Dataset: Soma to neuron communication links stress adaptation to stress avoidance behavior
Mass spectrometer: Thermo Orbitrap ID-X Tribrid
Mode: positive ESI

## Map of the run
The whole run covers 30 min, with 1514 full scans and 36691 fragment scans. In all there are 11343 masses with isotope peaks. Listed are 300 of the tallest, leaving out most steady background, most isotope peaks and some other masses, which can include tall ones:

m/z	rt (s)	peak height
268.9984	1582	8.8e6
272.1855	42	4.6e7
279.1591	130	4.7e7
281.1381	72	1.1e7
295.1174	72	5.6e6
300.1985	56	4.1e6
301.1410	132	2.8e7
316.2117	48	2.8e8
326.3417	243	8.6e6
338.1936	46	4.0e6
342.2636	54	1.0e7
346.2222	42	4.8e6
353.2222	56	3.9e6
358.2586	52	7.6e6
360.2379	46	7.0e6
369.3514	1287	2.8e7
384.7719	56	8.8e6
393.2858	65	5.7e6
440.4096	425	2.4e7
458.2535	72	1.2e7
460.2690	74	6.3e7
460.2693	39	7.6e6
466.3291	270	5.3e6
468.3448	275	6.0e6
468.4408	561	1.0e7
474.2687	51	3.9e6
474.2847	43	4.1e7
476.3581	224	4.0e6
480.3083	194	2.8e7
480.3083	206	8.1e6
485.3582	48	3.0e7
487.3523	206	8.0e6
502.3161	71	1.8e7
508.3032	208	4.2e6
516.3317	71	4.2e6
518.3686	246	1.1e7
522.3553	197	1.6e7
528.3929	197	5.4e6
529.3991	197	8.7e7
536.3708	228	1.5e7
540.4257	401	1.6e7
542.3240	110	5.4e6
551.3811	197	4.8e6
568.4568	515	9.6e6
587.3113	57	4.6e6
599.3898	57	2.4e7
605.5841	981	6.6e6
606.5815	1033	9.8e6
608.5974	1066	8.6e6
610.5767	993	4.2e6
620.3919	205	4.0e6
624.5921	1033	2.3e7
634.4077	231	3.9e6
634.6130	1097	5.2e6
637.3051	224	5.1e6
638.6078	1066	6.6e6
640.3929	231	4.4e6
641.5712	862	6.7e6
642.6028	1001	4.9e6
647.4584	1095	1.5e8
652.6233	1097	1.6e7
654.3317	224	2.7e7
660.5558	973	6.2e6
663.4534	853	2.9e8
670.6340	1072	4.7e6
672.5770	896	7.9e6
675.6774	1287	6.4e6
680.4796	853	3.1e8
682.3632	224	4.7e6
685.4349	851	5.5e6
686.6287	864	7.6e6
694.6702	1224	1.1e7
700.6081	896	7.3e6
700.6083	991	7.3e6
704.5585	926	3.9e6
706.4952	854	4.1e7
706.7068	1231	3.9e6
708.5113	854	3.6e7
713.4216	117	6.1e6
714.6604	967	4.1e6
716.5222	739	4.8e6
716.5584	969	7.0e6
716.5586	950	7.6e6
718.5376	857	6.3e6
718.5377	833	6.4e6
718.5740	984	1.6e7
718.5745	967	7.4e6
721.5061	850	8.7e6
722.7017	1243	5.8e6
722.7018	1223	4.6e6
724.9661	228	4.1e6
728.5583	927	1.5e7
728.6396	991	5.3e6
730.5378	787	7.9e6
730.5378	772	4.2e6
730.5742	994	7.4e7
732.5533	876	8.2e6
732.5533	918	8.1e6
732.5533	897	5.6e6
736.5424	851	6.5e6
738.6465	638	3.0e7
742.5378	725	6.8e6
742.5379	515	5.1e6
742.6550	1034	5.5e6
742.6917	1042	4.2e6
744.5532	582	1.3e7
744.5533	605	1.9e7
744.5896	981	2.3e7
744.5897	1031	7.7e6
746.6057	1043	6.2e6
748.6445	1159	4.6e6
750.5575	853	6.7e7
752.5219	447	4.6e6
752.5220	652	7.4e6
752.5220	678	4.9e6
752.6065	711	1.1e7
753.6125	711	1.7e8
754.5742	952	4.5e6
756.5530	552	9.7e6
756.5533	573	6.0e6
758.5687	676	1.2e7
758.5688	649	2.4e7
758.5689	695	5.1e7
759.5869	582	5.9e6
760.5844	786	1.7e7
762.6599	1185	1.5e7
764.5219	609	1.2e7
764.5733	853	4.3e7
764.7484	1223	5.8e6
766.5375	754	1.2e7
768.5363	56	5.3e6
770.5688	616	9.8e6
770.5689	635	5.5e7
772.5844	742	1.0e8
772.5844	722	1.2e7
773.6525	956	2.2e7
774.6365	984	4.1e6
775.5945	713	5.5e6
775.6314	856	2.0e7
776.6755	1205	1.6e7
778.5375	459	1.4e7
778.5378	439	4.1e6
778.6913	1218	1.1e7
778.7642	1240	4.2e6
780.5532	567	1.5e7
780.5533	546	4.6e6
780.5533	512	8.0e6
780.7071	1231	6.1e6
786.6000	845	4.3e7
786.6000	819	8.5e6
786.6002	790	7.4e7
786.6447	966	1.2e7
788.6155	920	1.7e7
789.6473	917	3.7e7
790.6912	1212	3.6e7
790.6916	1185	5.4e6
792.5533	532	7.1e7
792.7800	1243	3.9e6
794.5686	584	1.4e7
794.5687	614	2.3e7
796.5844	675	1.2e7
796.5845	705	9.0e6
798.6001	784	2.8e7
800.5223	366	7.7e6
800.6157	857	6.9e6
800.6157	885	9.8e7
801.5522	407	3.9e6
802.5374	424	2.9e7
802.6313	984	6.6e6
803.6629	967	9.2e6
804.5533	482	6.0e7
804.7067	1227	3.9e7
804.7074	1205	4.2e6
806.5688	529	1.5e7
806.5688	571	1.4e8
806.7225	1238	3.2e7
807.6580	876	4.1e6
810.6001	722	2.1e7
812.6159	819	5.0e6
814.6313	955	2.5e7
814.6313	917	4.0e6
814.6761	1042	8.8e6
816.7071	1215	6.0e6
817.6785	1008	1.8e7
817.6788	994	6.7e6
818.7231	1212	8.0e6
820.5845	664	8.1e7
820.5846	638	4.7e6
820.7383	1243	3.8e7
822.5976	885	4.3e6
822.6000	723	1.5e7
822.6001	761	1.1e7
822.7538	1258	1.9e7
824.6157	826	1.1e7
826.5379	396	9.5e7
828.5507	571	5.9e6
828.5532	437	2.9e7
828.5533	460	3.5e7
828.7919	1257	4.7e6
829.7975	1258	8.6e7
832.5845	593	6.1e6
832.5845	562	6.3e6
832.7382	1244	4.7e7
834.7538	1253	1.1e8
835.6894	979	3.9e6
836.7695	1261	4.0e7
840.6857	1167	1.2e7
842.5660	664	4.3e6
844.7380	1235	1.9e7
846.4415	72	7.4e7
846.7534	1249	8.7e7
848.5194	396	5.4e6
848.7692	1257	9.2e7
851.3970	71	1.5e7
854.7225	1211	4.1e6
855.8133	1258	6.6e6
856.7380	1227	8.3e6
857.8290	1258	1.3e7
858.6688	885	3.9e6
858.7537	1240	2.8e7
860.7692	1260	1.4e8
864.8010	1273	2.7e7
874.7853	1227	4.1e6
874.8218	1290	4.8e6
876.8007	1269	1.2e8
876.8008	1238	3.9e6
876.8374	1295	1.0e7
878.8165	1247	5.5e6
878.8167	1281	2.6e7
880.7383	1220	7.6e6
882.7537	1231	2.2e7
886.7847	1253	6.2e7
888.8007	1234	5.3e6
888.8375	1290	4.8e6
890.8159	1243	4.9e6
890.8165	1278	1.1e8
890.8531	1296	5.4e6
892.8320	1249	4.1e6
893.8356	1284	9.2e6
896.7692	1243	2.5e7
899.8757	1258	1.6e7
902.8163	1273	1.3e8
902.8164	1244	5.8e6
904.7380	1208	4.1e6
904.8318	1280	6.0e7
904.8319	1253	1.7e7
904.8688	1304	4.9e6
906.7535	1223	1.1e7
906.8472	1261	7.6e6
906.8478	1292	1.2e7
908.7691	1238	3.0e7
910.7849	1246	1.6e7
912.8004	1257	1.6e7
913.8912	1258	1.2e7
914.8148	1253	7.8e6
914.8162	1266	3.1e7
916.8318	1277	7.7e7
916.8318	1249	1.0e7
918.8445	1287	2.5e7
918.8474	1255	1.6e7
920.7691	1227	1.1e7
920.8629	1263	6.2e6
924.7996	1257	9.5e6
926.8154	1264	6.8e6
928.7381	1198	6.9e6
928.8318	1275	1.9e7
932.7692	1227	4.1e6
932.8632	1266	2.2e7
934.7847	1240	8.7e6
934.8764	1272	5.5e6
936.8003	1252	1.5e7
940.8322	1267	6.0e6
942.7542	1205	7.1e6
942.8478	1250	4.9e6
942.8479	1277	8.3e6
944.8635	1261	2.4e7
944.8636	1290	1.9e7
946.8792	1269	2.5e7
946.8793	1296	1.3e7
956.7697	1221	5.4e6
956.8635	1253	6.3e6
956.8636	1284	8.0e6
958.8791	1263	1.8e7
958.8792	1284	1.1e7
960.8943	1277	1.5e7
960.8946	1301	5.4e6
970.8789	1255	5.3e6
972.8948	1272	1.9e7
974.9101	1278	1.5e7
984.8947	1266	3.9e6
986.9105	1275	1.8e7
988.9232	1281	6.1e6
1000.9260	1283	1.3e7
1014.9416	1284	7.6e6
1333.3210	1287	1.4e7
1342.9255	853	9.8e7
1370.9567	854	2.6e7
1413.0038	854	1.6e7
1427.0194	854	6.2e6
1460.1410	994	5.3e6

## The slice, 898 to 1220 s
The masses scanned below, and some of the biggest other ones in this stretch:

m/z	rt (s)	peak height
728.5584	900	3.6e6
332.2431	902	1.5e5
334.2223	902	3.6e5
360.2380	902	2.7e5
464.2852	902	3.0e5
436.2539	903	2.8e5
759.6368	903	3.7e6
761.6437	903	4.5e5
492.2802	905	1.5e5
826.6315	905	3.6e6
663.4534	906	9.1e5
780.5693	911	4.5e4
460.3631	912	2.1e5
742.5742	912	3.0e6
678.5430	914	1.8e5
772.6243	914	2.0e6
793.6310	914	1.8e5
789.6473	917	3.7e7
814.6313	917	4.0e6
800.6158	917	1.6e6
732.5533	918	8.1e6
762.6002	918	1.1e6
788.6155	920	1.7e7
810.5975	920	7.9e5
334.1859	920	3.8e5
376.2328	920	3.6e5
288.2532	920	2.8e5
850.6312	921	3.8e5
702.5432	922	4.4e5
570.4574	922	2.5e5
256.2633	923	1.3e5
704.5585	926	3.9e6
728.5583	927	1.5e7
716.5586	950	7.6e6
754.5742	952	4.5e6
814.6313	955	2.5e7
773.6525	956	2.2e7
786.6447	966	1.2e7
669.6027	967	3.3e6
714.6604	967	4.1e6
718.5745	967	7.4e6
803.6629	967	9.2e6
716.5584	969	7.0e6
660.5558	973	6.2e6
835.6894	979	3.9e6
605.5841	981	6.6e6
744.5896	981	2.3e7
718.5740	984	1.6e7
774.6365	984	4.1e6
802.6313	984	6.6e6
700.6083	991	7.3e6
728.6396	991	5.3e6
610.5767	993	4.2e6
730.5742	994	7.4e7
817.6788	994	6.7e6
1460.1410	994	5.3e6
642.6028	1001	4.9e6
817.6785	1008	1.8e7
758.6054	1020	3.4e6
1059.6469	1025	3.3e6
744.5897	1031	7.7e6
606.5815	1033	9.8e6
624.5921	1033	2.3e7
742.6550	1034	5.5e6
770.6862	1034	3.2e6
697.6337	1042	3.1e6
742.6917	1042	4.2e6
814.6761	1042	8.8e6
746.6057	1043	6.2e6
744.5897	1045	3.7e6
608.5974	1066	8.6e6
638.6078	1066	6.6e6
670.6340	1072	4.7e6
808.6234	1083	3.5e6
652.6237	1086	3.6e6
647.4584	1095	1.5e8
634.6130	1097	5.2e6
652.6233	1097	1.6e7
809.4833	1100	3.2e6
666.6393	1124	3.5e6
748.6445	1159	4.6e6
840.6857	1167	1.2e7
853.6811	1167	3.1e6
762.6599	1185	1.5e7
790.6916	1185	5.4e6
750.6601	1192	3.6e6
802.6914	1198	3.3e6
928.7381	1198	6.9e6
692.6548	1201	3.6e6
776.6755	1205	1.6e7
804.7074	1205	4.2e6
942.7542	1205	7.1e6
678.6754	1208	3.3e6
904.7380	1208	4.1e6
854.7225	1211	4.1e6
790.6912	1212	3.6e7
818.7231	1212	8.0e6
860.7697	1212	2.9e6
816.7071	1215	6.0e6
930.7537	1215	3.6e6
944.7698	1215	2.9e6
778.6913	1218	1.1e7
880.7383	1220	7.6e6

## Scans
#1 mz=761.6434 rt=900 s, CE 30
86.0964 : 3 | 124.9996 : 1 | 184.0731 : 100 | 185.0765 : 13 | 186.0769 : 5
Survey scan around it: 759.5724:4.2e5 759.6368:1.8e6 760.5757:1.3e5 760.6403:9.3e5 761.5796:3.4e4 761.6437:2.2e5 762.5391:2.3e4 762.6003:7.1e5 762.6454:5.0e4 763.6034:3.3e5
[M+H]+ of SM 38:1;O2, C43H87N2O6P. The selected precursor is its M+2 isotope peak. (p = 0.92)

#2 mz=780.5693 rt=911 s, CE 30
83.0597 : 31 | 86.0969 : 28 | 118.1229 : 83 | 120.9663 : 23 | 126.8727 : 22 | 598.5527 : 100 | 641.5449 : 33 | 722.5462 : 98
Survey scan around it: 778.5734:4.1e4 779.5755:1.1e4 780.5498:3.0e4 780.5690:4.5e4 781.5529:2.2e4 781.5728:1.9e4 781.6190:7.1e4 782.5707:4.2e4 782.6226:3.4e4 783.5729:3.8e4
Ion formula probably C43H84KNO6P+. Another ion of the same compound would help confirm this.

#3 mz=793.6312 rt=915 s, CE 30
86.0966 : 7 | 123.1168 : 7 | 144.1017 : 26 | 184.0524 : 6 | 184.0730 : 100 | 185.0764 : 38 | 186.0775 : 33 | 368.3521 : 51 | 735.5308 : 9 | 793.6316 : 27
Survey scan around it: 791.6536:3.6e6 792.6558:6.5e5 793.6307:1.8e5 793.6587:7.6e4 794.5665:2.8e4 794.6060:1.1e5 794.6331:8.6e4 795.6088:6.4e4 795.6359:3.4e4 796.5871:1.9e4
Fragments with one fitting formula: 144.1017 C7H14NO2+, 123.1168 C9H15+, 86.0966 C5H12N+.

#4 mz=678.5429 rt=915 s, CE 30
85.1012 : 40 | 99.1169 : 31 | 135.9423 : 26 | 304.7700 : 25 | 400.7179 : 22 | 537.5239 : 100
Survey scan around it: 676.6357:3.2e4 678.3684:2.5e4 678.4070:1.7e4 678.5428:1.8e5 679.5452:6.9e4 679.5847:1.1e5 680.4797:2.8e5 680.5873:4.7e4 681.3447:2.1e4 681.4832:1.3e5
Composition C37H77NO7P+; not identified further. (p = 0.99). Likely class: Glycerophospholipids.
Peak assignments: 85.1012: C6H13+; 99.1169: C7H15+; 537.5239: C35H69O3+

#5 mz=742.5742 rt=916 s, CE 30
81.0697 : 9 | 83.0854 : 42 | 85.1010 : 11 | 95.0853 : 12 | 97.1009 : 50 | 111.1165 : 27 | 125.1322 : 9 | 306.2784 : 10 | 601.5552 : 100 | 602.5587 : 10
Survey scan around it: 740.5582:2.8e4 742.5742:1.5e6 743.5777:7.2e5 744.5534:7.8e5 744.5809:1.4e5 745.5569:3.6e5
Ion formula probably C42H81NO7P+.
Peak assignments: 81.0697: C6H9+; 83.0854: C6H11+; 85.1010: C6H13+; 95.0853: C7H11+; 97.1009: C7H13+; 111.1165: C8H15+; 125.1322: C9H17+; 306.2784: C20H36NO+; 601.5552: C40H73O3+

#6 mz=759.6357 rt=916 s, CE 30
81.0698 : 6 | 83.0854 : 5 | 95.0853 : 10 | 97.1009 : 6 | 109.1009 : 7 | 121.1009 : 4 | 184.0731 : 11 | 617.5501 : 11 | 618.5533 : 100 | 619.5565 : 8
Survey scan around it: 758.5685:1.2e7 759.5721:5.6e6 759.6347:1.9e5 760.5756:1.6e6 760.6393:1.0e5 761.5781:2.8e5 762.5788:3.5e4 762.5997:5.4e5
Ion formula probably C43H88N2O6P+. The spectrum may be mixed.

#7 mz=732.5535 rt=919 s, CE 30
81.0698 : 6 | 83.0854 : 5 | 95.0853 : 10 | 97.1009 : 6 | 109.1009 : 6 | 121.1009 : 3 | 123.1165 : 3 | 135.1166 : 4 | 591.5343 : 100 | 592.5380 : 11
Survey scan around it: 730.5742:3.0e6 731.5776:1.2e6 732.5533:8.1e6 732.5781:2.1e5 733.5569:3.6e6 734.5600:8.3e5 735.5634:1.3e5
Lipid: PE 35:1 (C40H78NO8P, [M+H]+).
Peak assignments: 81.0698: C6H9+; 83.0854: C6H11+; 95.0853: C7H11+; 97.1009: C7H13+; 109.1009: C8H13+; 591.5343: C38H71O4+

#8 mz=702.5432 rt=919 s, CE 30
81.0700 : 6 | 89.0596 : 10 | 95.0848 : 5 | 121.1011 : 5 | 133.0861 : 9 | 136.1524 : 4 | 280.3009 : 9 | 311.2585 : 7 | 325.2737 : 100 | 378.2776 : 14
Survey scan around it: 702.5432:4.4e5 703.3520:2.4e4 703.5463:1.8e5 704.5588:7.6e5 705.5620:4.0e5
Composition C39H77NO7P+; not identified further. (p = 0.97). Likely class: Glycerophospholipids.
Peak assignments: 81.0700: C6H9+; 95.0848: C7H11+; 121.1011: C9H13+; 311.2585: C19H35O3+; 325.2737: C20H37O3+; 378.2776: C26H36NO+

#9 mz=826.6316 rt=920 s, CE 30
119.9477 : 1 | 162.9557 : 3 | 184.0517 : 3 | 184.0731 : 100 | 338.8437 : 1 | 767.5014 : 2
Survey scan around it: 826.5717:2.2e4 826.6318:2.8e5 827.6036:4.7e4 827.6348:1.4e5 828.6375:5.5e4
Composition C47H89NO8P+; not identified further. (p = 0.91). Likely class: Glycerophospholipids.
Peak assignments: 184.0731: C5H15NO4P+

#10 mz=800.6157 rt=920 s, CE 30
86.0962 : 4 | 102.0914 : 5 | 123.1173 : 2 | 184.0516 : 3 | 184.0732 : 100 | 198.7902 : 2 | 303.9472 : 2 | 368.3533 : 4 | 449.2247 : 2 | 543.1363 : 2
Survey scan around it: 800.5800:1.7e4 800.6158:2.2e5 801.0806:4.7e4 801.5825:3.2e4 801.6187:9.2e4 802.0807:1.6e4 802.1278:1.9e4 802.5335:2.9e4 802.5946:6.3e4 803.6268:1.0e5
Composition C45H87NO8P+; not identified further. (p = 0.98). Likely class: Glycerophospholipids.
Peak assignments: 86.0962: C5H12N+; 102.0914: C5H12NO+; 184.0732: C5H15NO4P+

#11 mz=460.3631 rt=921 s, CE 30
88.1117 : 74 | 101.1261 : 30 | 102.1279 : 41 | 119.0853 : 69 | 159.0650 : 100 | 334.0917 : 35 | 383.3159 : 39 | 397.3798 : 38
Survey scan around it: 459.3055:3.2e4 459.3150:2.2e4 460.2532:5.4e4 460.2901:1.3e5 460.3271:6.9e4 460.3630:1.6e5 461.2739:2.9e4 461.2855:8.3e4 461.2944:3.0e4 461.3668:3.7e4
Composition C25H50NO6+; not identified further. (p = 0.96).
Peak assignments: 119.0853: C9H11+; 159.0650: C7H11O4+; 383.3159: C23H43O4+

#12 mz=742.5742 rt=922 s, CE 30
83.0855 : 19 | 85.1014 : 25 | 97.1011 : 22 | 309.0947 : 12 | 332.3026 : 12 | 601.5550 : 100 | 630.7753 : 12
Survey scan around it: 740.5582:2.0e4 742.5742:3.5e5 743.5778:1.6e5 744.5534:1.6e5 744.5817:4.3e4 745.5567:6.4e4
Composition C42H81NO7P+; not identified further. (p = 0.98). Likely class: Glycerophospholipids.
Peak assignments: 83.0855: C6H11+; 85.1014: C6H13+; 97.1011: C7H13+; 601.5550: C40H73O3+

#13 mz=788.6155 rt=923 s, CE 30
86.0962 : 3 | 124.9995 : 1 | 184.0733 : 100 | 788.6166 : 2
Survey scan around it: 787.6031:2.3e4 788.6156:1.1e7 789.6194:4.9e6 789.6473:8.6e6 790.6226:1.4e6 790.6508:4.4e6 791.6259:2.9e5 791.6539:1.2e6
C44H87NO8P+; most likely C44H86NO8P as [M+H]+. No structure assigned. (p = 0.99). Likely class: Glycerophospholipids.
Peak assignments: 184.0733: C5H15NO4P+; 788.6166: C44H87NO8P+ (precursor)

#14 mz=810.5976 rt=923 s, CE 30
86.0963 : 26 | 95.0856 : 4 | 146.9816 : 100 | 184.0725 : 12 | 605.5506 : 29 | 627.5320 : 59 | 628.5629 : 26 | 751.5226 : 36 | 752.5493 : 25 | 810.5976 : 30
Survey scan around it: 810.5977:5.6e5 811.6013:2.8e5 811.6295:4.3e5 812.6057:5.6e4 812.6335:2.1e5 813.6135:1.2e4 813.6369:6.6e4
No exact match. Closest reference: PC 34:1 ([M+Na]+ 782.5670), shifted by +28.0313 (+C2H4). Ion C44H86NNaO8P+, neutral C44H86NO8P. Suggests C2H4 more (chain two carbons longer, or two methyls). The formula is firmer than the structure.
Peak assignments: 86.0963: C5H12N+; 146.9816: C2H5NaO4P+; 605.5506: C39H73O4+; 751.5226: C41H77NaO8P+; 810.5976: C44H86NNaO8P+ (precursor)

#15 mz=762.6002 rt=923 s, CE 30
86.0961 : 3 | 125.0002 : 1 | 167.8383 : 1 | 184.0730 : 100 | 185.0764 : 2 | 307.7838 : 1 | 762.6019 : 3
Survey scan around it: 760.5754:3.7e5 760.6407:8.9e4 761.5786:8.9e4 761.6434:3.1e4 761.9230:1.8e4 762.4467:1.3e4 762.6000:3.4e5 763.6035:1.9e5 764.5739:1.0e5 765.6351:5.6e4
Lipid: PC 34:0 (C42H84NO8P, [M+H]+). Sum composition; the individual chains are not resolved.
Peak assignments: 184.0730: C5H15NO4P+; 762.6019: C42H85NO8P+ (precursor)

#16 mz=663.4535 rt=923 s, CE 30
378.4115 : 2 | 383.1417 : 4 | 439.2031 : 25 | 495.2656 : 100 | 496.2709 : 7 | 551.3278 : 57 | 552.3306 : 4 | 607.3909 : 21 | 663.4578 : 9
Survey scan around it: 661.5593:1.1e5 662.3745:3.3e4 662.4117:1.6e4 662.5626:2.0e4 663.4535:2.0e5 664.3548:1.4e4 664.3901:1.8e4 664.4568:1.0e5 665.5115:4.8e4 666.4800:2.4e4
[M+H]+, C42H63O4P, CC(C)(C)c1ccc(OP(=O)(Oc2ccc(C(C)(C)C)cc2C(C)(C)C)Oc2ccc(C(C)(C)C)cc2C(C)(C)C)c(C(C)(C)C)c1, Tris(2,4-di-tert-butylphenyl)phosphate [level 2]. Belongs to Organic acids and derivatives > Organic phosphoric acids and derivatives.
Peak assignments: 439.2031: C26H32O4P+; 495.2656: C30H40O4P+; 551.3278: C34H48O4P+; 607.3909: C38H56O4P+; 663.4578: C42H64O4P+ (precursor)

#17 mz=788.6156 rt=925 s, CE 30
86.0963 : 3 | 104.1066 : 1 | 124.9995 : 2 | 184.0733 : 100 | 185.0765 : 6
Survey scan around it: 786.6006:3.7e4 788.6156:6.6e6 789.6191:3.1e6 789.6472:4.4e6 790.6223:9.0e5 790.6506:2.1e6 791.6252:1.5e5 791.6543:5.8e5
Fragments are those of a phosphatidylcholine. Mass fits PC 36:1, C44H86NO8P, as [M+H]+.
Peak assignments: 184.0733: C5H15NO4P+

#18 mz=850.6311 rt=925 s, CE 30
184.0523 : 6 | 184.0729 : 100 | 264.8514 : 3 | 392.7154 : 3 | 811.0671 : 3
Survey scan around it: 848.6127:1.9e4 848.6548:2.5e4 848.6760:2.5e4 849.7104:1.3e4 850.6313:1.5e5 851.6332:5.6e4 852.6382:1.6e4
Composition C49H89NO8P+; not identified further. (p = 0.92). Likely class: Glycerophospholipids.
Peak assignments: 184.0729: C5H15NO4P+

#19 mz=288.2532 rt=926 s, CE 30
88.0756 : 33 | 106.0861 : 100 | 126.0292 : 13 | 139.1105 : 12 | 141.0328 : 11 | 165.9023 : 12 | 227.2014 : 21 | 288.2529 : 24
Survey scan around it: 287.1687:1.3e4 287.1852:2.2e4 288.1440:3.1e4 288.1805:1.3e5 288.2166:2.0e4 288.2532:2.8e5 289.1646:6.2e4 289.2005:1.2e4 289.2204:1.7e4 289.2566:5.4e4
Lauryl diethanolamide, CCCCCCCCCCCC(=O)N(CCO)CCO or a close isomer (C16H33NO3, [M+H]+). (p = 0.96). Likely class: Fatty Acyls.
Possible structures for C16H33NO3 [M+H]+ (probability): Lauryl diethanolamide, CCCCCCCCCCCC(=O)N(CCO)CCO: 0.15; other: 0.85
Peak assignments: 88.0756: C4H10NO+; 106.0861: C4H12NO2+; 139.1105: C9H15O+; 288.2529: C16H34NO3+ (precursor)

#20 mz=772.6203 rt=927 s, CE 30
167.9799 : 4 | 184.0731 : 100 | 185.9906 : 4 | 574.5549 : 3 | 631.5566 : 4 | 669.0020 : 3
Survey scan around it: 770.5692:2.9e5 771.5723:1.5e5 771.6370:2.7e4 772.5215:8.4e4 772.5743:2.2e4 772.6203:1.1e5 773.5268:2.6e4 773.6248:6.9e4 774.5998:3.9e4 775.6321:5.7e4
Lipid: PC O-36:2 (C44H86NO7P, [M+H]+).
Peak assignments: 184.0731: C5H15NO4P+

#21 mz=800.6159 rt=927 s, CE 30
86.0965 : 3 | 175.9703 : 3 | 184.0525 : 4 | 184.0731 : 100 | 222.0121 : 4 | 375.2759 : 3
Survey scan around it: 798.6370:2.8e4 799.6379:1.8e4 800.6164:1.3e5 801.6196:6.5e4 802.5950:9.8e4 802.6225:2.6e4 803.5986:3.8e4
Composition C45H87NO8P+; not identified further. (p = 0.98). Likely class: Glycerophospholipids.
Peak assignments: 184.0731: C5H15NO4P+

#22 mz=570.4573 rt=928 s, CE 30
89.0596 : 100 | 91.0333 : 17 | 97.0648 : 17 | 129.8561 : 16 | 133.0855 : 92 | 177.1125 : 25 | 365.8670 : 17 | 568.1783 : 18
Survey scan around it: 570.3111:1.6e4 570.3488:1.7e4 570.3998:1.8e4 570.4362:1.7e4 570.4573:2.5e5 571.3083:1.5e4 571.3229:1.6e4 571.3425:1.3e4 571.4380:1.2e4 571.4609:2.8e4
C29H64NO9+; most likely C29H60O9 as [M+NH4]+. No structure assigned. (p = 0.91). Likely class: Organooxygen compounds.
Possible structures for C29H60O9 [M+NH4]+ (probability): CCCCCCCCCCCC(C)OCCOCCOCCOCCOCCOCCOCCOCCO: 0.26; CCCCCCCCCCCCCOCCOCCOCCOCCOCCOCCOCCOCCO: 0.14; CCCCCCCCCCC(CC)OCCOCCOCCOCCOCCOCCOCCOCCO (in silico): 0.04; CCCCCCC(CCCCCC)OCCOCCOCCOCCOCCOCCOCCOCCO (in silico): 0.03; other: 0.53
Peak assignments: 89.0596: C4H9O2+; 97.0648: C6H9O+; 133.0855: C6H13O3+; 177.1125: C8H17O4+

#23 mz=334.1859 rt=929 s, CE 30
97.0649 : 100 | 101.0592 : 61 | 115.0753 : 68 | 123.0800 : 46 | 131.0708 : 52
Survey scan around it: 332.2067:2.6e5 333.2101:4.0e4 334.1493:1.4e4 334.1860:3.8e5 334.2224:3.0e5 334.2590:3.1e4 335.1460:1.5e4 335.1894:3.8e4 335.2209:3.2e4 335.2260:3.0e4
Composition C15H28NO7+; not identified further. This scan alone may not settle the call. (p = 0.91).
Peak assignments: 97.0649: C6H9O+; 101.0592: C5H9O2+; 115.0753: C6H11O2+; 123.0800: C8H11O+; 131.0708: C6H11O3+

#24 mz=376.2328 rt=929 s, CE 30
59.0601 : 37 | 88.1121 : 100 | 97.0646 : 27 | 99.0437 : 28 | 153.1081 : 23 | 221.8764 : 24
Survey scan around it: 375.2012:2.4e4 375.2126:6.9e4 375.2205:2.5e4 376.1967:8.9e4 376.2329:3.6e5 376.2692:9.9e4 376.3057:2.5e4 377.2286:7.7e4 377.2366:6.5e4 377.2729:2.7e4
Ion formula probably C18H34NO7+. This scan alone may not settle the call. (p = 0.85).
Peak assignments: 88.1121: C5H14N+; 97.0646: C6H9O+; 99.0437: C5H7O2+

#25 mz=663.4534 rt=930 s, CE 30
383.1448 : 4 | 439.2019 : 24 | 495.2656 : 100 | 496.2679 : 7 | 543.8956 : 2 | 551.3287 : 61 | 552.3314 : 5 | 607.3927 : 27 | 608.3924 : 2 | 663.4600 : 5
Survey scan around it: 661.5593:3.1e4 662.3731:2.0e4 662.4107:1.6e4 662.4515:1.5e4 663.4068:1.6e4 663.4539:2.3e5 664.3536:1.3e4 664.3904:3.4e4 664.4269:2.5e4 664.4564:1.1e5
C42H63O4P, seen as [M+H]+. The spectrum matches Tris(2,4-di-tert-butylphenyl)phosphate, O(c1ccc(C(C)(C)C)cc1C(C)(C)C)P(=O)(Oc1ccc(C(C)(C)C)cc1C(C)(C)C)Oc1ccc(C(C)(C)C)cc1C(C)(C)C (MSI level 2). Class: Organic acids and derivatives / Organic phosphoric acids and derivatives.
Peak assignments: 439.2019: C26H32O4P+; 495.2656: C30H40O4P+; 551.3287: C34H48O4P+; 663.4600: C42H64O4P+ (precursor)

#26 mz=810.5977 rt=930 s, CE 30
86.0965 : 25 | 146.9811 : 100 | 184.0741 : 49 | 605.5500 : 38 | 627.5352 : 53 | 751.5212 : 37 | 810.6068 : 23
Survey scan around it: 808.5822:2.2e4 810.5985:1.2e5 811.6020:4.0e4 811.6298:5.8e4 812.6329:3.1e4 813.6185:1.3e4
Composition C44H86NNaO8P+; not identified further. This scan alone may not settle the call. (p = 0.93).
Peak assignments: 86.0965: C5H12N+; 146.9811: C2H5NaO4P+; 605.5500: C39H73O4+; 627.5352: C41H71O4+

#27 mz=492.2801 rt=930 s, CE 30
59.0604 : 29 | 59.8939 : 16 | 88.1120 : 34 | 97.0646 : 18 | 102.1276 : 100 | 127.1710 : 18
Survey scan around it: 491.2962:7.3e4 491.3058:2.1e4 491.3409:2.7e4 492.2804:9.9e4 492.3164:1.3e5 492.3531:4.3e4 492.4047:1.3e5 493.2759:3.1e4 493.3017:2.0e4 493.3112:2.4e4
Fragments with one fitting formula: 102.1276 C6H16N+, 97.0646 C6H9O+, 88.1120 C5H14N+, 59.0604 C2H7N2+. The spectrum may be mixed.

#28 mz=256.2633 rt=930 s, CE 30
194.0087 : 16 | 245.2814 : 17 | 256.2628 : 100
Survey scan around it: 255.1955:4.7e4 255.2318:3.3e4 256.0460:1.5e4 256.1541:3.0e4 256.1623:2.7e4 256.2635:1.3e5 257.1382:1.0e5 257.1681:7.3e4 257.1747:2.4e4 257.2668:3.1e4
Ion formula probably C16H34NO+. May be an in-source fragment.

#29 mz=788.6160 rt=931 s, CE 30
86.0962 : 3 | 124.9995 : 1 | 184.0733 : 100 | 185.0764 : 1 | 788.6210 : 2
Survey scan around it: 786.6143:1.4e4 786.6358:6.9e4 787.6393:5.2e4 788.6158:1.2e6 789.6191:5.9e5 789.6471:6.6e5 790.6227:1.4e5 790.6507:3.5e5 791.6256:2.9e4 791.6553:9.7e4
C44H87NO8P+; most likely C44H86NO8P as [M+H]+. No structure assigned. (p = 0.99). Likely class: Glycerophospholipids.
Peak assignments: 184.0733: C5H15NO4P+; 788.6210: C44H87NO8P+ (precursor)

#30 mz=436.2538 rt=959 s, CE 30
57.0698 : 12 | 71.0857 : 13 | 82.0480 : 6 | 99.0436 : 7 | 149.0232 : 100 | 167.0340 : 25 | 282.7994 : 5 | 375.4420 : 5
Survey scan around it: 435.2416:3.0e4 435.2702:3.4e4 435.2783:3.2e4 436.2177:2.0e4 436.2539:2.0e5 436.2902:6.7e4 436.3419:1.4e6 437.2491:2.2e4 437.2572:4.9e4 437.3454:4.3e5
Fragments with one fitting formula: 99.0436 C5H7O2+, 71.0857 C5H11+, 57.0698 C4H9+. The spectrum may be mixed.

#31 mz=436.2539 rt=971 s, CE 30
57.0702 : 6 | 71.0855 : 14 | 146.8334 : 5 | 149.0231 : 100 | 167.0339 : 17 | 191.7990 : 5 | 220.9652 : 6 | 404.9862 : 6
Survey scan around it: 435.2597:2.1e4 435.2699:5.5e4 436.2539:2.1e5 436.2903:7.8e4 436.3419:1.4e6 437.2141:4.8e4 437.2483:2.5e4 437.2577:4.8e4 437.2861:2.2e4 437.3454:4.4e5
Fragments with one fitting formula: 71.0855 C5H11+, 57.0702 C4H9+. The spectrum may be mixed.

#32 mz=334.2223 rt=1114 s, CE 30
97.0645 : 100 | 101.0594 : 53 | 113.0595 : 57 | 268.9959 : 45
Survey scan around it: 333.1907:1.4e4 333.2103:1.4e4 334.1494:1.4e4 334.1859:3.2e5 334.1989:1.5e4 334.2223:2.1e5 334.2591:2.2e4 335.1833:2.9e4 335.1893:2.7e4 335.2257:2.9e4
Composition C16H32NO6+; not identified further. (p = 0.91).
Peak assignments: 97.0645: C6H9O+; 101.0594: C5H9O2+; 113.0595: C6H9O2+

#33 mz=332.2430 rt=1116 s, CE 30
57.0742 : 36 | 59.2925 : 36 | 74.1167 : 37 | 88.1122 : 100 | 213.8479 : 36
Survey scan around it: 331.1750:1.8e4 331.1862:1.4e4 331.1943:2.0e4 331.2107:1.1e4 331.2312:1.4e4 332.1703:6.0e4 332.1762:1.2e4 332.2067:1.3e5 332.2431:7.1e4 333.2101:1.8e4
Ion formula probably C17H34NO5+. Some main peaks are unassigned, so the spectrum may be mixed. The spectrum may be mixed.

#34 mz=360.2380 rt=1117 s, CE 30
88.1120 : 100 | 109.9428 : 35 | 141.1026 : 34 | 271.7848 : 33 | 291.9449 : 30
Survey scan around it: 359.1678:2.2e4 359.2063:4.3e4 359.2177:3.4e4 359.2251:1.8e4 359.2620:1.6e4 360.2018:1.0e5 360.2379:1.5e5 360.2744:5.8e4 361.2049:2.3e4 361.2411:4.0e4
Ion formula probably C18H34NO6+. This scan alone may not settle the call. Some main peaks are unassigned, so the spectrum may be mixed. The spectrum may be mixed.

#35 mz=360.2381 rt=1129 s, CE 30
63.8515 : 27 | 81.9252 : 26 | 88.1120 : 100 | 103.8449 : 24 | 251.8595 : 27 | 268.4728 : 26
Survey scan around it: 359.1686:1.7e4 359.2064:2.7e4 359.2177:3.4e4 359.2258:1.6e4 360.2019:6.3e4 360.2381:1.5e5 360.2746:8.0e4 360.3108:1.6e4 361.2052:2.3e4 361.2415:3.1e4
Ion formula probably C18H34NO6+. This scan alone may not settle the call. Some main peaks are unassigned, so the spectrum may be mixed. The spectrum may be mixed.

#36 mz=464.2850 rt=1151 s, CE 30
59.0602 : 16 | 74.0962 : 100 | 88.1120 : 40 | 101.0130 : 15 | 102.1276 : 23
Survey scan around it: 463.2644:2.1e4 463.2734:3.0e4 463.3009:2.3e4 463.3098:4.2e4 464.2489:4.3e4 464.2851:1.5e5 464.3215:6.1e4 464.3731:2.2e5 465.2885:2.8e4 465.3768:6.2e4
Ion formula probably C22H42NO9+. Another ion of the same compound would help confirm this. (p = 0.73) The spectrum may be mixed.
Peak assignments: 74.0962: C4H12N+; 88.1120: C5H14N+; 102.1276: C6H16N+

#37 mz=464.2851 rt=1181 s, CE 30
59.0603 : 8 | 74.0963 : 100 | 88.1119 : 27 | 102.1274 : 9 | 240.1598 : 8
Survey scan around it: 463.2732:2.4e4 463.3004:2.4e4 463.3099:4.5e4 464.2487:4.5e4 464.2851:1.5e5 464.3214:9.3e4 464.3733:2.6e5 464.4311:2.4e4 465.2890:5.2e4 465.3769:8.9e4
Fragments with one fitting formula: 102.1274 C6H16N+, 88.1119 C5H14N+, 74.0963 C4H12N+, 59.0603 C2H7N2+. The spectrum may be mixed.

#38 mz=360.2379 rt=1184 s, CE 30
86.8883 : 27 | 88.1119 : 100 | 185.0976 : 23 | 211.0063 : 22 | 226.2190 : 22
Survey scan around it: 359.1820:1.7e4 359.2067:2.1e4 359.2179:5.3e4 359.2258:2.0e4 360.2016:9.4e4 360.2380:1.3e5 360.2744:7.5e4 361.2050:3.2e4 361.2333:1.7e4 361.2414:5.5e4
Ion formula probably C18H34NO6+. This scan alone may not settle the call. (p = 0.86) The spectrum may be mixed.
Peak assignments: 88.1119: C5H14N+

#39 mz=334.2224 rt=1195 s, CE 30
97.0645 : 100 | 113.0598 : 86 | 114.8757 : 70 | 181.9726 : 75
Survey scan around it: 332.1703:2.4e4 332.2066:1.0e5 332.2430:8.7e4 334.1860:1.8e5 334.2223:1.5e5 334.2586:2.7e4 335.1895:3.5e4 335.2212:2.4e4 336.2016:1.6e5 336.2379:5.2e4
Ion formula probably C16H32NO6+. (p = 0.71) The spectrum may be mixed.
Peak assignments: 97.0645: C6H9O+; 113.0598: C6H9O2+

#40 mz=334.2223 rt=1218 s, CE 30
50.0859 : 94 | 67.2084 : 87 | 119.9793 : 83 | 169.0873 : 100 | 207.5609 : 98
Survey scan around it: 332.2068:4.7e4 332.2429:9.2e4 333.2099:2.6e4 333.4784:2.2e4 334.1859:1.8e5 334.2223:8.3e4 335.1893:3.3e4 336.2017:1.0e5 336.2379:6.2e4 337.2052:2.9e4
Ion formula probably C16H32NO6+. Another ion of the same compound would help confirm this. Some main peaks are unassigned, so the spectrum may be mixed. The spectrum may be mixed.

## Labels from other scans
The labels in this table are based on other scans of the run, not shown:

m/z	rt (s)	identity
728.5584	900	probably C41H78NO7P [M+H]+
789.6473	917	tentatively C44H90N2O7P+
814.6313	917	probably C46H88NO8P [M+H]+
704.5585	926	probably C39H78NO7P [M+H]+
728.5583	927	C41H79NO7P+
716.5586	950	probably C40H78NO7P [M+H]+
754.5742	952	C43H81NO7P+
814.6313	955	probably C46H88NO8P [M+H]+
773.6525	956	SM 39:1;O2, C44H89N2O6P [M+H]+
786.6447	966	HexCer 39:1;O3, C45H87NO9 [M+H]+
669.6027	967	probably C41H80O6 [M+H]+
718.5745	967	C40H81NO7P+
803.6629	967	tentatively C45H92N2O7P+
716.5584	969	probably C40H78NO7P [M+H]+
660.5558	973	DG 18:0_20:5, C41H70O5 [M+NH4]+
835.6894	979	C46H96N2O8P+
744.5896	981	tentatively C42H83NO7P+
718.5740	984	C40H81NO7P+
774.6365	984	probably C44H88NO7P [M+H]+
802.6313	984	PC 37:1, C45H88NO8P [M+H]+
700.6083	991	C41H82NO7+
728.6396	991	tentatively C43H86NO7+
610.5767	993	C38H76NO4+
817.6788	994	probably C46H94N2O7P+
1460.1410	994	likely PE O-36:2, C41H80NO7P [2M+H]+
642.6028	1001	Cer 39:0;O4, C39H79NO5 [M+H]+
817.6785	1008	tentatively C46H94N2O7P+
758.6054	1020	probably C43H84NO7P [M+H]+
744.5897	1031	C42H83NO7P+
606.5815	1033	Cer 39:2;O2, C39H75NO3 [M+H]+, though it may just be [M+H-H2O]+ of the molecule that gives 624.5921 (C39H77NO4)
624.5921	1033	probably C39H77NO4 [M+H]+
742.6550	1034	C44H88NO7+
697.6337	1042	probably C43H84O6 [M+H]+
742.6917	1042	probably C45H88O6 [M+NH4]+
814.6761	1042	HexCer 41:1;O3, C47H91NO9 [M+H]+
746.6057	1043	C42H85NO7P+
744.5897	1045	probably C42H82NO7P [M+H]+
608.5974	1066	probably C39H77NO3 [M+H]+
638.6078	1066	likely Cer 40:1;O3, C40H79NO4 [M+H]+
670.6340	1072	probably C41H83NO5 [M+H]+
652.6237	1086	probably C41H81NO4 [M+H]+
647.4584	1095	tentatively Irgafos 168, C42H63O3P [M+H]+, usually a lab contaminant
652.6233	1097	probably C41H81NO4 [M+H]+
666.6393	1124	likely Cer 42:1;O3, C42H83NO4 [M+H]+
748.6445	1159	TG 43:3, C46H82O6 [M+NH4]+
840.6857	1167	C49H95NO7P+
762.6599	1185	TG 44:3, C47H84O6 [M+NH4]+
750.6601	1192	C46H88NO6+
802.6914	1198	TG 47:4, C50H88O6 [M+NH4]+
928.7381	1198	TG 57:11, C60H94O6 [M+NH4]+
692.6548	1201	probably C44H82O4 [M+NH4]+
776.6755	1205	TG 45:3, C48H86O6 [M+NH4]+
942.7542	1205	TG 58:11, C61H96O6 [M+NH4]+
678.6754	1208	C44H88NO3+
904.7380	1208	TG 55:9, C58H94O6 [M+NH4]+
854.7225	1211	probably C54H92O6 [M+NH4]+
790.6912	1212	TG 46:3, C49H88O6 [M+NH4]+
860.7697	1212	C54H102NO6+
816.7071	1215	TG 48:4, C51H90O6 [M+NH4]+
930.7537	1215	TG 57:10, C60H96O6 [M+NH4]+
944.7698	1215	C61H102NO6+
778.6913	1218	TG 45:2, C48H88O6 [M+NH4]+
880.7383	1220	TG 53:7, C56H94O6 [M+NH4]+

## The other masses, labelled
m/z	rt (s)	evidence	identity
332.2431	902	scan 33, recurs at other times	tentatively C17H34NO5+ (the spectrum may be mixed) (perhaps background, or a peak's tail)
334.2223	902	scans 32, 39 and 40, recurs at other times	C16H32NO6+ (perhaps background, or a peak's tail)
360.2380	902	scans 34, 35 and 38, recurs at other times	tentatively C18H34NO6+ (the spectrum may be mixed) (perhaps background, or a peak's tail)
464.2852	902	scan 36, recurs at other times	tentatively C22H42NO9+ (the spectrum may be mixed) (perhaps background, or a peak's tail)
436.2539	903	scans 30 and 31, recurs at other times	unlabelled (perhaps background, or a peak's tail)
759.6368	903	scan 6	tentatively C43H88N2O6P+ (the spectrum may be mixed)
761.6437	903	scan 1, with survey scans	probably an isotope peak of 759.6368
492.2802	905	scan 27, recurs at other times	unlabelled (perhaps background, or a peak's tail)
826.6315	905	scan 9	C47H89NO8P+
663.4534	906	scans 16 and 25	putatively Tris(2,4-di-tert-butylphenyl)phosphate, C42H63O4P [M+H]+, usually a lab contaminant
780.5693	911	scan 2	tentatively C43H84KNO6P+
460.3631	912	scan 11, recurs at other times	C25H50NO6+ (perhaps background, or a peak's tail)
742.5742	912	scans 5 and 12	tentatively C42H81NO7P+
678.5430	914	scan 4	C37H77NO7P+
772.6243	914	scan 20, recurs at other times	PC O-36:2, C44H86NO7P [M+H]+ (perhaps background, or a peak's tail)
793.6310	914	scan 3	unlabelled
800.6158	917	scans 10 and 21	C45H87NO8P+
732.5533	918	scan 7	PE 35:1, C40H78NO8P [M+H]+
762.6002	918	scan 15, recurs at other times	PC 34:0, C42H84NO8P [M+H]+ (perhaps background, or a peak's tail)
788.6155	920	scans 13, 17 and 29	PC 36:1, C44H86NO8P [M+H]+
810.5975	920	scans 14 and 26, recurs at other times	probably C44H86NO8P [M+Na]+ (perhaps background, or a peak's tail)
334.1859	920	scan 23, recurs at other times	probably C15H28NO7+ (perhaps background, or a peak's tail)
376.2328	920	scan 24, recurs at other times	tentatively C18H34NO7+ (perhaps background, or a peak's tail)
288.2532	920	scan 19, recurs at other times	Lauryl diethanolamide or an isomer, C16H33NO3 [M+H]+, usually a lab contaminant (perhaps background, or a peak's tail)
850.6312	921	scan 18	C49H89NO8P+
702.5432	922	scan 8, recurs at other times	C39H77NO7P+ (perhaps background, or a peak's tail)
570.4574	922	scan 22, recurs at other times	probably C29H60O9 [M+NH4]+ (perhaps background, or a peak's tail)
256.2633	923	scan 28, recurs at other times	tentatively C16H34NO+ (perhaps background, or a peak's tail)
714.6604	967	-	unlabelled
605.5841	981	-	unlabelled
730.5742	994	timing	probably [M+H]+ of the molecule that gives 1460.1410 (likely PE O-36:2)
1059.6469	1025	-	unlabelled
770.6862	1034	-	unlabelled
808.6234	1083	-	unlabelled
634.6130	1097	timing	probably [M+H-H2O]+ of the molecule that gives 652.6233 (C41H81NO4)
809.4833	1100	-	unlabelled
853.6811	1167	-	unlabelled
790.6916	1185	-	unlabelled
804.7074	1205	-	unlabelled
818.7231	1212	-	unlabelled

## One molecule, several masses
- At 994 s, 2 masses probably come from one molecule, likely PE O-36:2 (C41H80NO7P): 1460.1410 [2M+H]+ and 730.5742 [M+H]+.
- At 1097 s, 2 masses probably come from one molecule, C41H81NO4: 652.6233 [M+H]+ and 634.6130 [M+H-H2O]+.